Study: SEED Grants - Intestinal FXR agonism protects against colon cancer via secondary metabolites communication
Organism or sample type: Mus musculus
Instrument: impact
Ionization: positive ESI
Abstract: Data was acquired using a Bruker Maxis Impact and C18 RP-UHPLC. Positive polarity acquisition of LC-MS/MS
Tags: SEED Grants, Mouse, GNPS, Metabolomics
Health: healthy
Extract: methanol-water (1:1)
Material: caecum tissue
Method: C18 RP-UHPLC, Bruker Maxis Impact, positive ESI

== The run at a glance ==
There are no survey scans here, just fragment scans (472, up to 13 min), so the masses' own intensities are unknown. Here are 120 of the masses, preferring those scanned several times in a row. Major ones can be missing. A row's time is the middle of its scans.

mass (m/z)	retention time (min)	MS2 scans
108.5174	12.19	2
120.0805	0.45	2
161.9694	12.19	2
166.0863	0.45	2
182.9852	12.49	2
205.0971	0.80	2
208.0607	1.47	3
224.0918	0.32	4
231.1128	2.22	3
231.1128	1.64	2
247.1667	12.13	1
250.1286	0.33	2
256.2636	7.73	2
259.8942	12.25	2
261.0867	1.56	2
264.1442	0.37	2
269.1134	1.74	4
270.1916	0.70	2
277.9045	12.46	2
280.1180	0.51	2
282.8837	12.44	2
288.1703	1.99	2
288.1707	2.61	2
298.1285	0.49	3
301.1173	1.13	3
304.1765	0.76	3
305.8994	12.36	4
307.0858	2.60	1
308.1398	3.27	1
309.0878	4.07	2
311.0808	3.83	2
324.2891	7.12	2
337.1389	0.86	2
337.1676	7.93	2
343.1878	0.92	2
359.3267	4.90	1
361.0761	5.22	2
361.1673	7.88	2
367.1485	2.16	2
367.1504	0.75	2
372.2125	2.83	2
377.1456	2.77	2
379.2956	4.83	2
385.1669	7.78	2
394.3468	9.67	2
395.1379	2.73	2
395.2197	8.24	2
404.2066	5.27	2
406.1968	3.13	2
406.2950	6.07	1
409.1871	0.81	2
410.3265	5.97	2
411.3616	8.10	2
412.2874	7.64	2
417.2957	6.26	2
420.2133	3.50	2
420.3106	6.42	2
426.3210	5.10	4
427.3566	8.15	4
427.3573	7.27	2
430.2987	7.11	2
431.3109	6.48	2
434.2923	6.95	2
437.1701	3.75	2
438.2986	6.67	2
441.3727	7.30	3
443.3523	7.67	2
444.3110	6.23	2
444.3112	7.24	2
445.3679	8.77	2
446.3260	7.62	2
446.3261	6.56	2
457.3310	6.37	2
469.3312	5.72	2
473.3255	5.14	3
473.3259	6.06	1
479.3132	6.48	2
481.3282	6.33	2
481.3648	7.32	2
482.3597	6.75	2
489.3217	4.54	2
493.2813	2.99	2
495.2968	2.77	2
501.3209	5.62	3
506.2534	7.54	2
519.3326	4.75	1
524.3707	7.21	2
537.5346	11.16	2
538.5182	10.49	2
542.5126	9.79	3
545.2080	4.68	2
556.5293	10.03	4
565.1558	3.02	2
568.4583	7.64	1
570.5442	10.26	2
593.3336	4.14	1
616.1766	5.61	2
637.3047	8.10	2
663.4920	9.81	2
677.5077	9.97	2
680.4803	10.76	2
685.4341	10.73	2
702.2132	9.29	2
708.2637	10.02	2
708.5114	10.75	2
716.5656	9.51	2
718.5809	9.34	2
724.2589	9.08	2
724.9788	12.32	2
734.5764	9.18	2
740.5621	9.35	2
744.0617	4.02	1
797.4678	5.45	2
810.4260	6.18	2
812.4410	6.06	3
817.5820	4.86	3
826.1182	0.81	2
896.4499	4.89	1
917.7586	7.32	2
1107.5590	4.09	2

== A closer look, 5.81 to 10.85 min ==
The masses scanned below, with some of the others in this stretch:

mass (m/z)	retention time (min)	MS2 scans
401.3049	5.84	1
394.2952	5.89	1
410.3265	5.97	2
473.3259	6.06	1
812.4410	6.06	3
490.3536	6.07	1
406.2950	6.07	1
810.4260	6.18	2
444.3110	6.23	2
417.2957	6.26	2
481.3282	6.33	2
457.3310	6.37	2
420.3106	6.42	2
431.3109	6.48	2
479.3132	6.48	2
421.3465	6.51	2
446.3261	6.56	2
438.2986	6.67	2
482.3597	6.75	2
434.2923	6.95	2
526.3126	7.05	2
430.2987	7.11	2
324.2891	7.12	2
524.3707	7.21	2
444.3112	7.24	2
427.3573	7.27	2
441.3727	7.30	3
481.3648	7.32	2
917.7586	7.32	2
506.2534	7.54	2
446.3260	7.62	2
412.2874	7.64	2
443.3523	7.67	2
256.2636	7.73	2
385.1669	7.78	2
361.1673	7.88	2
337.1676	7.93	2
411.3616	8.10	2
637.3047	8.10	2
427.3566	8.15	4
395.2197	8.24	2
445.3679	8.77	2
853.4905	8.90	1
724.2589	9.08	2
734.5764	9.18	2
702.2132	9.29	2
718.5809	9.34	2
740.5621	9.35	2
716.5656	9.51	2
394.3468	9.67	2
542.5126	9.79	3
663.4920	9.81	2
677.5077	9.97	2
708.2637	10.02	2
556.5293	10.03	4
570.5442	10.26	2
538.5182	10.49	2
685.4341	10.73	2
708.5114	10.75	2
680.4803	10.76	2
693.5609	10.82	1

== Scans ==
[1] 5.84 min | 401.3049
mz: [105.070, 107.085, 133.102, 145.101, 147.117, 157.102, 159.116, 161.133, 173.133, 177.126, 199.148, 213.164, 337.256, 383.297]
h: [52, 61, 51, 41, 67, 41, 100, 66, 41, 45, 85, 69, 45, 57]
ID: [M+H-2H2O]+ of C26H44O5; best candidate, uncertain: CCOC(=O)CCC(C)C1CCC2C3C(O)C(O)C4CC(O)CCC4(C)C3CCC12C. (p = 0.54).
Assigned peaks: 213.164 C16H21+ | 199.148 C15H19+ | 177.126 C12H17O+ | 161.133 C12H17+ | 159.116 C12H15+ | 147.117 C11H15+ | 145.101 C11H13+ | 133.102 C10H13+ | 107.085 C8H11+ | 105.070 C8H9+
Possible structures for C26H44O5 [M+H-2H2O]+ (probability): CCOC(=O)CCC(C)C1CCC2C3C(O)C(O)C4CC(O)CCC4(C)C3CCC12C 0.54 | CC(CCC(=O)OCCO)C1CCC2C3C(O)CC4CC(O)CCC4(C)C3CCC12C 0.03 | other 0.43

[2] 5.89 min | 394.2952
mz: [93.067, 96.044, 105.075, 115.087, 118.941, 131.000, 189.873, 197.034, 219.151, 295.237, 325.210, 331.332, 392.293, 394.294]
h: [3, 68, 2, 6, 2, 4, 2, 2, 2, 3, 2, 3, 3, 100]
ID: Best ion formula, uncertain: C23H40NO4+. (p = 0.54).
Assigned peaks: 394.294 C23H40NO4+ precursor | 96.044 C5H6NO+

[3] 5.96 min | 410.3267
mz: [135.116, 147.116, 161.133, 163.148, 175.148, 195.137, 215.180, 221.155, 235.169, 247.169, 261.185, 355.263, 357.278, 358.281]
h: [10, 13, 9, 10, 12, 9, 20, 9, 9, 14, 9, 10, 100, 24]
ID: C24H44NO4+; most likely C24H40O4 as [M+NH4]+. No structure assigned. (p = 0.72).
Assigned peaks: 357.278 C24H37O2+ | 235.169 C15H23O2+ | 195.137 C12H19O2+ | 175.148 C13H19+ | 163.148 C12H19+ | 161.133 C12H17+ | 147.116 C11H15+ | 135.116 C10H15+
Possible structures for C24H40O4 [M+NH4]+ (probability): Deoxycholic acid, CC(CCC(=O)O)C1CCC2C3CCC4CC(O)CCC4(C)C3CC(O)C12C 0.28 | ChenoDeoxyCholic acid, CC(CCC(=O)O)C1CCC2C3C(O)CC4CC(O)CCC4(C)C3CCC12C 0.03 | Hyodeoxycholic acid, CC(CCC(=O)O)C1CCC2C3CC(O)C4CC(O)CCC4(C)C3CCC12C 0.03 | other 0.66

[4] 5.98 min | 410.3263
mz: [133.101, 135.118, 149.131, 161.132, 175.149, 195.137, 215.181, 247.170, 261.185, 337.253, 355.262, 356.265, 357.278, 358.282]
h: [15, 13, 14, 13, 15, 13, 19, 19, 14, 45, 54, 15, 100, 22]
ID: Deoxycholic acid, CC(CCC(=O)O)C1CCC2C3CCC4CC(O)CCC4(C)C3CC(O)C12C or a close isomer (C24H40O4, [M+NH4]+).

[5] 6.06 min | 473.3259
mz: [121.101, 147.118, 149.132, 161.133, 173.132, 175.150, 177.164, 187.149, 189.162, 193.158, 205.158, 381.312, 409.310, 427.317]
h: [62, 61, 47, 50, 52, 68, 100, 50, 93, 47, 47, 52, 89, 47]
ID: C29H45O5+; most likely C29H44O5 as [M+H]+. No structure assigned.

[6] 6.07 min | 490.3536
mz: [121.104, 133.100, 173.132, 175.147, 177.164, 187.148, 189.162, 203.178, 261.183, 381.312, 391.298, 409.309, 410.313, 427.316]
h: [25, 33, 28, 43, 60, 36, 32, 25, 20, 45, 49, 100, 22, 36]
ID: Elutes with scan 5, and together they fit one molecule, C29H44O5, as [M+H]+ there and [M+NH4]+ here. The ion is then C29H48NO5+.

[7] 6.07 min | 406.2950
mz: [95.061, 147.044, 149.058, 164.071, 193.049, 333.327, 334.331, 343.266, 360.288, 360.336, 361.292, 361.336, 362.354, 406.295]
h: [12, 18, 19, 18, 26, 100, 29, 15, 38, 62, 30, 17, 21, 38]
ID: Composition C24H40NO4+; not identified further. A better scan would help confirm this. Much of the strong signal is not assigned to this ion.

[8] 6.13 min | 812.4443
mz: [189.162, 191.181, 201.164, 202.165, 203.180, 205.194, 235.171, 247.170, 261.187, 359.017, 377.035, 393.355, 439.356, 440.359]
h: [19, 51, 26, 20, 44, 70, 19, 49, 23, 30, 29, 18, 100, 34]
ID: C41H66NO15+; most likely C41H62O15 as [M+NH4]+. No structure assigned. (p = 0.89).
Assigned peaks: 439.356 C30H47O2+ | 377.035 C13H13O13+ | 205.194 C15H25+ | 203.180 C15H23+ | 201.164 C15H21+
Possible structures for C41H62O15 [M+NH4]+ (probability): Betavulgaroside IV, CC1(C)CCC2(C(=O)O)CCC3(C)C(=CCC4C5(C)CCC(OC6OC(C(=O)O)C(O)C(OC(OCC(=O)O)C(O)C(=O)O)C6O)C(C)(C)C5CCC43C)C2C1 0.48 | CC1C(OC2OC(C(=O)O)C(O)C(O)C2OC2OC(C(=O)O)C(O)C(O)C2O)CCC2(C)C1CCC1(C)C2CC=C2C3CC(C)(C(=O)O)CCC3(C)CCC21C 0.09 | other 0.43

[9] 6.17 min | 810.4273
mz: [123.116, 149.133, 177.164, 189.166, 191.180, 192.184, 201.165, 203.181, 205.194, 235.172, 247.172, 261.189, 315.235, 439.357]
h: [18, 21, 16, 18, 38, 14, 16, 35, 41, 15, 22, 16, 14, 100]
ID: C41H64NO15+; most likely C41H60O15 as [M+NH4]+. No structure assigned. A better scan would help confirm this. (p = 0.71).
Assigned peaks: 439.357 C30H47O2+ | 205.194 C15H25+ | 191.180 C14H23+ | 177.164 C13H21+ | 123.116 C9H15+
Possible structures for C41H60O15 [M+NH4]+ (probability): Betavulgaroside II, CC1(C)CCC2(C(=O)O)CCC3(C)C(=CCC4C5(C)CCC(OC6OC(C(=O)O)C7OC(O)(C(=O)O)C(OCC(=O)O)OC7C6O)C(C)(C)C5CCC43C)C2C1 0.22 | C=C1CCC2(C(=O)O)CCC3(C)C(=CCC4C5(C)CCC(OC6OC(C(=O)O)C(O)C(O)C6OC6OC(C(=O)O)C(O)C(O)C6O)C(C)(C)C5CCC43C)C2C1 (in silico) 0.03 | other 0.75

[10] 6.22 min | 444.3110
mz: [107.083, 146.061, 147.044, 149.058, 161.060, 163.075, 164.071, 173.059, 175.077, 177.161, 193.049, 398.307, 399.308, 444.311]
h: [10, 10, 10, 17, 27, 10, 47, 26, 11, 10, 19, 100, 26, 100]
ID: Best ion formula, uncertain: C27H42NO4+. A better scan would help confirm this.

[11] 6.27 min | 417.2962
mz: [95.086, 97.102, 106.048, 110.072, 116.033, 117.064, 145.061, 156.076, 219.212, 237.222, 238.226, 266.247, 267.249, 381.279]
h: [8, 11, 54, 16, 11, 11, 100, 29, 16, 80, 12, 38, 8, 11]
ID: C21H41N2O6+; most likely C21H40N2O6 as [M+H]+. No structure assigned. A better scan would help confirm this. (p = 0.91).
Assigned peaks: 266.247 C17H32NO+ | 237.222 C16H29O+ | 145.061 C5H9N2O3+ | 97.102 C7H13+ | 95.086 C7H11+
Possible structures for C21H40N2O6 [M+H]+ (probability): CCCCCCCCCCCCCC(O)CC(=O)NCC(=O)NC(CO)C(=O)O (in silico) 0.13 | CC(C)CCCCCCCCCCC(O)CC(=O)NCC(=O)NC(CO)C(=O)O (in silico) 0.05 | other 0.82

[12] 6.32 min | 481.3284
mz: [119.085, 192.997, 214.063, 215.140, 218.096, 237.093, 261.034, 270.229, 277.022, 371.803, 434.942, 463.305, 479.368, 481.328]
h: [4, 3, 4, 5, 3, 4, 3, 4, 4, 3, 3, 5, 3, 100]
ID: Composition C29H46NaO4+; not identified further. This ion alone may not settle the call.

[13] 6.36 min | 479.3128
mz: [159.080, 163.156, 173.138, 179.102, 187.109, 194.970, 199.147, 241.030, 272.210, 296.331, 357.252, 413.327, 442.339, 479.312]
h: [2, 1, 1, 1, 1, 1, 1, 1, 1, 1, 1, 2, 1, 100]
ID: Best ion formula, uncertain: C29H44NaO4+. A better scan would help confirm this.

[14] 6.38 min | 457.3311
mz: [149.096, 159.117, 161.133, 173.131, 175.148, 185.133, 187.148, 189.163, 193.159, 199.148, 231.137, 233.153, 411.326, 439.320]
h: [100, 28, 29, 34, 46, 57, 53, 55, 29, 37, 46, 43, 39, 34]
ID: C29H45O4+; most likely C29H44O4 as [M+H]+. No structure assigned. (p = 0.85).
Assigned peaks: 439.320 C29H43O3+ | 411.326 C28H43O2+ | 233.153 C15H21O2+ | 231.137 C15H19O2+ | 199.148 C15H19+ | 189.163 C14H21+ | 187.148 C14H19+ | 185.133 C14H17+ | 175.148 C13H19+ | 173.131 C13H17+ | 161.133 C12H17+ | 159.117 C12H15+ | 149.096 C10H13O+
Possible structures for C29H44O4 [M+H]+ (probability): 30-Norhederagenin, C=C1CCC2(C(=O)O)CCC3(C)C(=CCC4C5(C)CCC(O)C(C)(CO)C5CCC43C)C2C1 0.11 | CC(C)=CCCC1=C2C(CC3(C)C2CC(O)C2C4(C)CCC(O)C(C)C4CCC23C)OC1=O 0.04 | other 0.85

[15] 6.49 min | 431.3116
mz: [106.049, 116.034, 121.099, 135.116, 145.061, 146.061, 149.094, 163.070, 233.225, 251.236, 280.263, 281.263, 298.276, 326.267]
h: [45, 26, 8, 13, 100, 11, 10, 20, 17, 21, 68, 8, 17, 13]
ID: Tentatively N-3-hydroxy-13-methyl-hexadecanoyl glycyl-serine, CC(C)CCCCCCCCCCCC(O)CC(=O)NCC(=O)NC(CO)C(=O)O or a related isomer (C22H42N2O6, [M+H]+). (p = 0.63). Likely class: Carboxylic acids and derivatives.
Assigned peaks: 326.267 C19H36NO3+ | 280.263 C18H34NO+ | 163.070 C5H11N2O4+ | 145.061 C5H9N2O3+ | 135.116 C10H15+ | 116.034 C4H6NO3+ | 106.049 C3H8NO3+

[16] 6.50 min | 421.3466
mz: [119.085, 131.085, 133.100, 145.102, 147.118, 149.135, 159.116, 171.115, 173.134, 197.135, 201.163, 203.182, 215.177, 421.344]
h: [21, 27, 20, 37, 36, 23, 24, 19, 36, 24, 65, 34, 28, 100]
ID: Best ion formula, uncertain: C30H45O+.

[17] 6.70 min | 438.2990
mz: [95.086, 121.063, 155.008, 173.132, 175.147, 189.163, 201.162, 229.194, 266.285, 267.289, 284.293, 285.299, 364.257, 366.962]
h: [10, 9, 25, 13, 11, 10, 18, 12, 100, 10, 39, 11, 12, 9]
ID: Composition C21H45NO6P+; not identified further. A better scan would help confirm this.

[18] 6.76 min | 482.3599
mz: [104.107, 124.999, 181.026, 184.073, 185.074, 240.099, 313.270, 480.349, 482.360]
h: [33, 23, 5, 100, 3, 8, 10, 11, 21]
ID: Probably LPC O-16:0, C24H52NO6P, as [M+H]+. (p = 0.73).
Assigned peaks: 482.360 C24H53NO6P+ precursor | 240.099 C8H19NO5P+ | 184.073 C5H15NO4P+ | 181.026 C5H10O5P+ | 124.999 C2H6O4P+ | 104.107 C5H14NO+

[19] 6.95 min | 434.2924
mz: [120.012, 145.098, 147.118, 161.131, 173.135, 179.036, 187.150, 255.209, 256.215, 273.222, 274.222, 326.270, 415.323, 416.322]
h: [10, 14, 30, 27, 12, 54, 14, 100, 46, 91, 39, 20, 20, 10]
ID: Composition C22H44NO5S+; not identified further. A better scan would help confirm this.

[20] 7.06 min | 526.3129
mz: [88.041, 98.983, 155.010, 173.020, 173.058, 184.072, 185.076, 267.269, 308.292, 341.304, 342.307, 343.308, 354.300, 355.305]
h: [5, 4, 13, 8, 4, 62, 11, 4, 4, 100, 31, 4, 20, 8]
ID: A weak lead: LPS 18:0, C24H48NO9P, [M+H]+. (p = 0.56).
Assigned peaks: 354.300 C21H40NO3+ | 341.304 C21H41O3+ | 184.072 C5H15NO4P+ | 155.010 C3H8O5P+ | 98.983 H4O4P+

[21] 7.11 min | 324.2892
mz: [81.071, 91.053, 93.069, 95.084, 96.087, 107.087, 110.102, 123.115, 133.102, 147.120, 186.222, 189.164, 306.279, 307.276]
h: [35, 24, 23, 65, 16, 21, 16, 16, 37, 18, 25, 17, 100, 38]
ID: Composition C20H38NO2+; not identified further.

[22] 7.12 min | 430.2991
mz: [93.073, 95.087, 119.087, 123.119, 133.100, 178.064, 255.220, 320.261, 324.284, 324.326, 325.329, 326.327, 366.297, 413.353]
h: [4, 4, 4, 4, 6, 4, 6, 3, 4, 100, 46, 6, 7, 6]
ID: C23H44NO4S+; most likely C23H43NO4S as [M+H]+. No structure assigned. A better scan would help confirm this. (p = 0.86).
Assigned peaks: 324.326 C21H42NO+

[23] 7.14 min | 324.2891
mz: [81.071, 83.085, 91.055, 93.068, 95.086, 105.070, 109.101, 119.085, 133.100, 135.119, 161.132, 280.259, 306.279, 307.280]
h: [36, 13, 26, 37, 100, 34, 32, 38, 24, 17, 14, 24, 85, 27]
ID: Composition C20H38NO2+; not identified further. (p = 1.00).
Assigned peaks: 306.279 C20H36NO+ | 161.132 C12H17+ | 133.100 C10H13+ | 119.085 C9H11+ | 109.101 C8H13+ | 105.070 C8H9+ | 95.086 C7H11+ | 91.055 C7H7+ | 83.085 C6H11+

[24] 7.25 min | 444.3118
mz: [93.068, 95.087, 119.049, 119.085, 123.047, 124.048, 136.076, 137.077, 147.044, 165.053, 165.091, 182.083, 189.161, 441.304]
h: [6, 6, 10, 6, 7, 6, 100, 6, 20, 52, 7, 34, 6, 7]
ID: C27H42NO4+; most likely C27H41NO4 as [M+H]+. No structure assigned. (p = 0.79).
Assigned peaks: 165.091 C10H13O2+ | 147.044 C9H7O2+ | 136.076 C8H10NO+ | 119.085 C9H11+ | 119.049 C8H7O+

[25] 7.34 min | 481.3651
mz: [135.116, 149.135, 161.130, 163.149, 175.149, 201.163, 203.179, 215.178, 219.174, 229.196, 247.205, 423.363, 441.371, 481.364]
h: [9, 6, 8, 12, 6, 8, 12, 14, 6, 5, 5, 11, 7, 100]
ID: C30H50NaO3+; most likely C30H50O3 as [M+Na]+. No structure assigned. (p = 0.84).
Assigned peaks: 481.364 C30H50NaO3+ precursor | 423.363 C30H47O+ | 247.205 C17H27O+ | 219.174 C15H23O+ | 203.179 C15H23+ | 201.163 C15H21+ | 175.149 C13H19+ | 135.116 C10H15+

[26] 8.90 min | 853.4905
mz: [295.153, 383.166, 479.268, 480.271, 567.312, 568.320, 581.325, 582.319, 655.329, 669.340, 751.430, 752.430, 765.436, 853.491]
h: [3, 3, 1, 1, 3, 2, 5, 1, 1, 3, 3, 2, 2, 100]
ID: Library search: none. No formula scored well.

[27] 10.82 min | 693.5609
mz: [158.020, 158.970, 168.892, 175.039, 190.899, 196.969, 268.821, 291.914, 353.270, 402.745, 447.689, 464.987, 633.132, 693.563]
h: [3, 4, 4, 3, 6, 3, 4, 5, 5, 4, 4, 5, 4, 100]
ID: Likely inorganic or metal-containing ion. (p = 0.65)

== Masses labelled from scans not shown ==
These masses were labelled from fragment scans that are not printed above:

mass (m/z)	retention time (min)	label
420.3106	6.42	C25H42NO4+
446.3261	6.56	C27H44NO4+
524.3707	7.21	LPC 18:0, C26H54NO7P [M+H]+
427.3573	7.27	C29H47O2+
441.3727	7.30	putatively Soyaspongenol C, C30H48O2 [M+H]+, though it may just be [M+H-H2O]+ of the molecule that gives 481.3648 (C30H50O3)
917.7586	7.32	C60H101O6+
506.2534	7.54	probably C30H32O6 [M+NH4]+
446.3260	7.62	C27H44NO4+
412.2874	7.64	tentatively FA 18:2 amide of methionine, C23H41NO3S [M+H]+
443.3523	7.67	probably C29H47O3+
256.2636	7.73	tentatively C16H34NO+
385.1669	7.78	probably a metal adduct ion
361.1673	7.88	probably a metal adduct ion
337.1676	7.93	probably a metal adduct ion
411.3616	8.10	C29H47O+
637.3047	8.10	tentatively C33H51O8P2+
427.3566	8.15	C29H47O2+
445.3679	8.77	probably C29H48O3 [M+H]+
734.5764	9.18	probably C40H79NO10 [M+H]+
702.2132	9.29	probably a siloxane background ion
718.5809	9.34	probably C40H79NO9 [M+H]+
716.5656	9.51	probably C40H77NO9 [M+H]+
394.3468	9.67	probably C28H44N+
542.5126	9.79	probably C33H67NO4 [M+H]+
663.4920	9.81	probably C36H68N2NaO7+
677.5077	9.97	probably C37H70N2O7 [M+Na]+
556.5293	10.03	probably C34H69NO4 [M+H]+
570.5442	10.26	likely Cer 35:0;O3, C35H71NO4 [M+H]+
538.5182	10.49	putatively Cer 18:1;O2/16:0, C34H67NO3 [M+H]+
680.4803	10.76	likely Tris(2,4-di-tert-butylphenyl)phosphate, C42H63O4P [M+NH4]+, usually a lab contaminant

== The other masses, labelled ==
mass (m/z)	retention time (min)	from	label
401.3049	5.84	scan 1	tentatively CCOC(=O)CCC(C)C1CCC2C3C(O)C(O)C4CC(O)CCC4(C)C3CCC12C, C26H44O5 [M+H-2H2O]+
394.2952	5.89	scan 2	tentatively C23H40NO4+
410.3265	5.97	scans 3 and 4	likely Deoxycholic acid or an isomer, C24H40O4 [M+NH4]+
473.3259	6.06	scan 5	probably C29H44O5 [M+H]+
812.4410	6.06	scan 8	probably C41H62O15 [M+NH4]+
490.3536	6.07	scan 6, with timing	probably [M+NH4]+ of the molecule that gives 473.3259 (C29H44O5)
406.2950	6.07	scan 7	probably C24H40NO4+ (the spectrum may be mixed)
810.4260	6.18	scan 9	probably C41H60O15 [M+NH4]+
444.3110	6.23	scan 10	tentatively C27H42NO4+
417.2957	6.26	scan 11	probably C21H40N2O6 [M+H]+
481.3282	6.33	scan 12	probably C29H46NaO4+
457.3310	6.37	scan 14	probably C29H44O4 [M+H]+
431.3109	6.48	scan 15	tentatively N-3-hydroxy-13-methyl-hexadecanoyl glycyl-serine or an isomer, C22H42N2O6 [M+H]+
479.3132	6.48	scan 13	tentatively C29H44NaO4+
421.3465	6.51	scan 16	tentatively C30H45O+
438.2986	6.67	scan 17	probably C21H45NO6P+
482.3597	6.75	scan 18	likely LPC O-16:0, C24H52NO6P [M+H]+
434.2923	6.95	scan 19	probably C22H44NO5S+
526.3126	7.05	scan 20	tentatively LPS 18:0, C24H48NO9P [M+H]+
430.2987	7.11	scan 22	probably C23H43NO4S [M+H]+
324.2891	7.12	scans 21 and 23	probably C20H38NO2+
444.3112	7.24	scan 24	probably C27H41NO4 [M+H]+
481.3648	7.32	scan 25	probably C30H50O3 [M+Na]+
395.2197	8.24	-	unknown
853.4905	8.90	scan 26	unknown
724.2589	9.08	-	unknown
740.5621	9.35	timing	probably [M+Na]+ of the molecule that gives 718.5809 (C40H79NO9)
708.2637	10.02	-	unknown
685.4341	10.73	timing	probably [M+Na]+ of the molecule that gives 680.4803 (likely Tris(2,4-di-tert-butylphenyl)phosphate), usually a lab contaminant
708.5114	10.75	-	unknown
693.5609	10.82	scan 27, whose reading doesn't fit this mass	unknown

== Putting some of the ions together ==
- At 6.06 min, 2 masses probably come from one molecule, C29H44O5: 473.3259 [M+H]+ and 490.3536 [M+NH4]+.
- At 9.34 min, 2 masses probably come from one molecule, C40H79NO9: 718.5809 [M+H]+ and 740.5621 [M+Na]+.
- At 10.76 min, 2 masses probably come from one molecule, likely Tris(2,4-di-tert-butylphenyl)phosphate (C42H63O4P), usually a lab contaminant: 680.4803 [M+NH4]+ and 685.4341 [M+Na]+.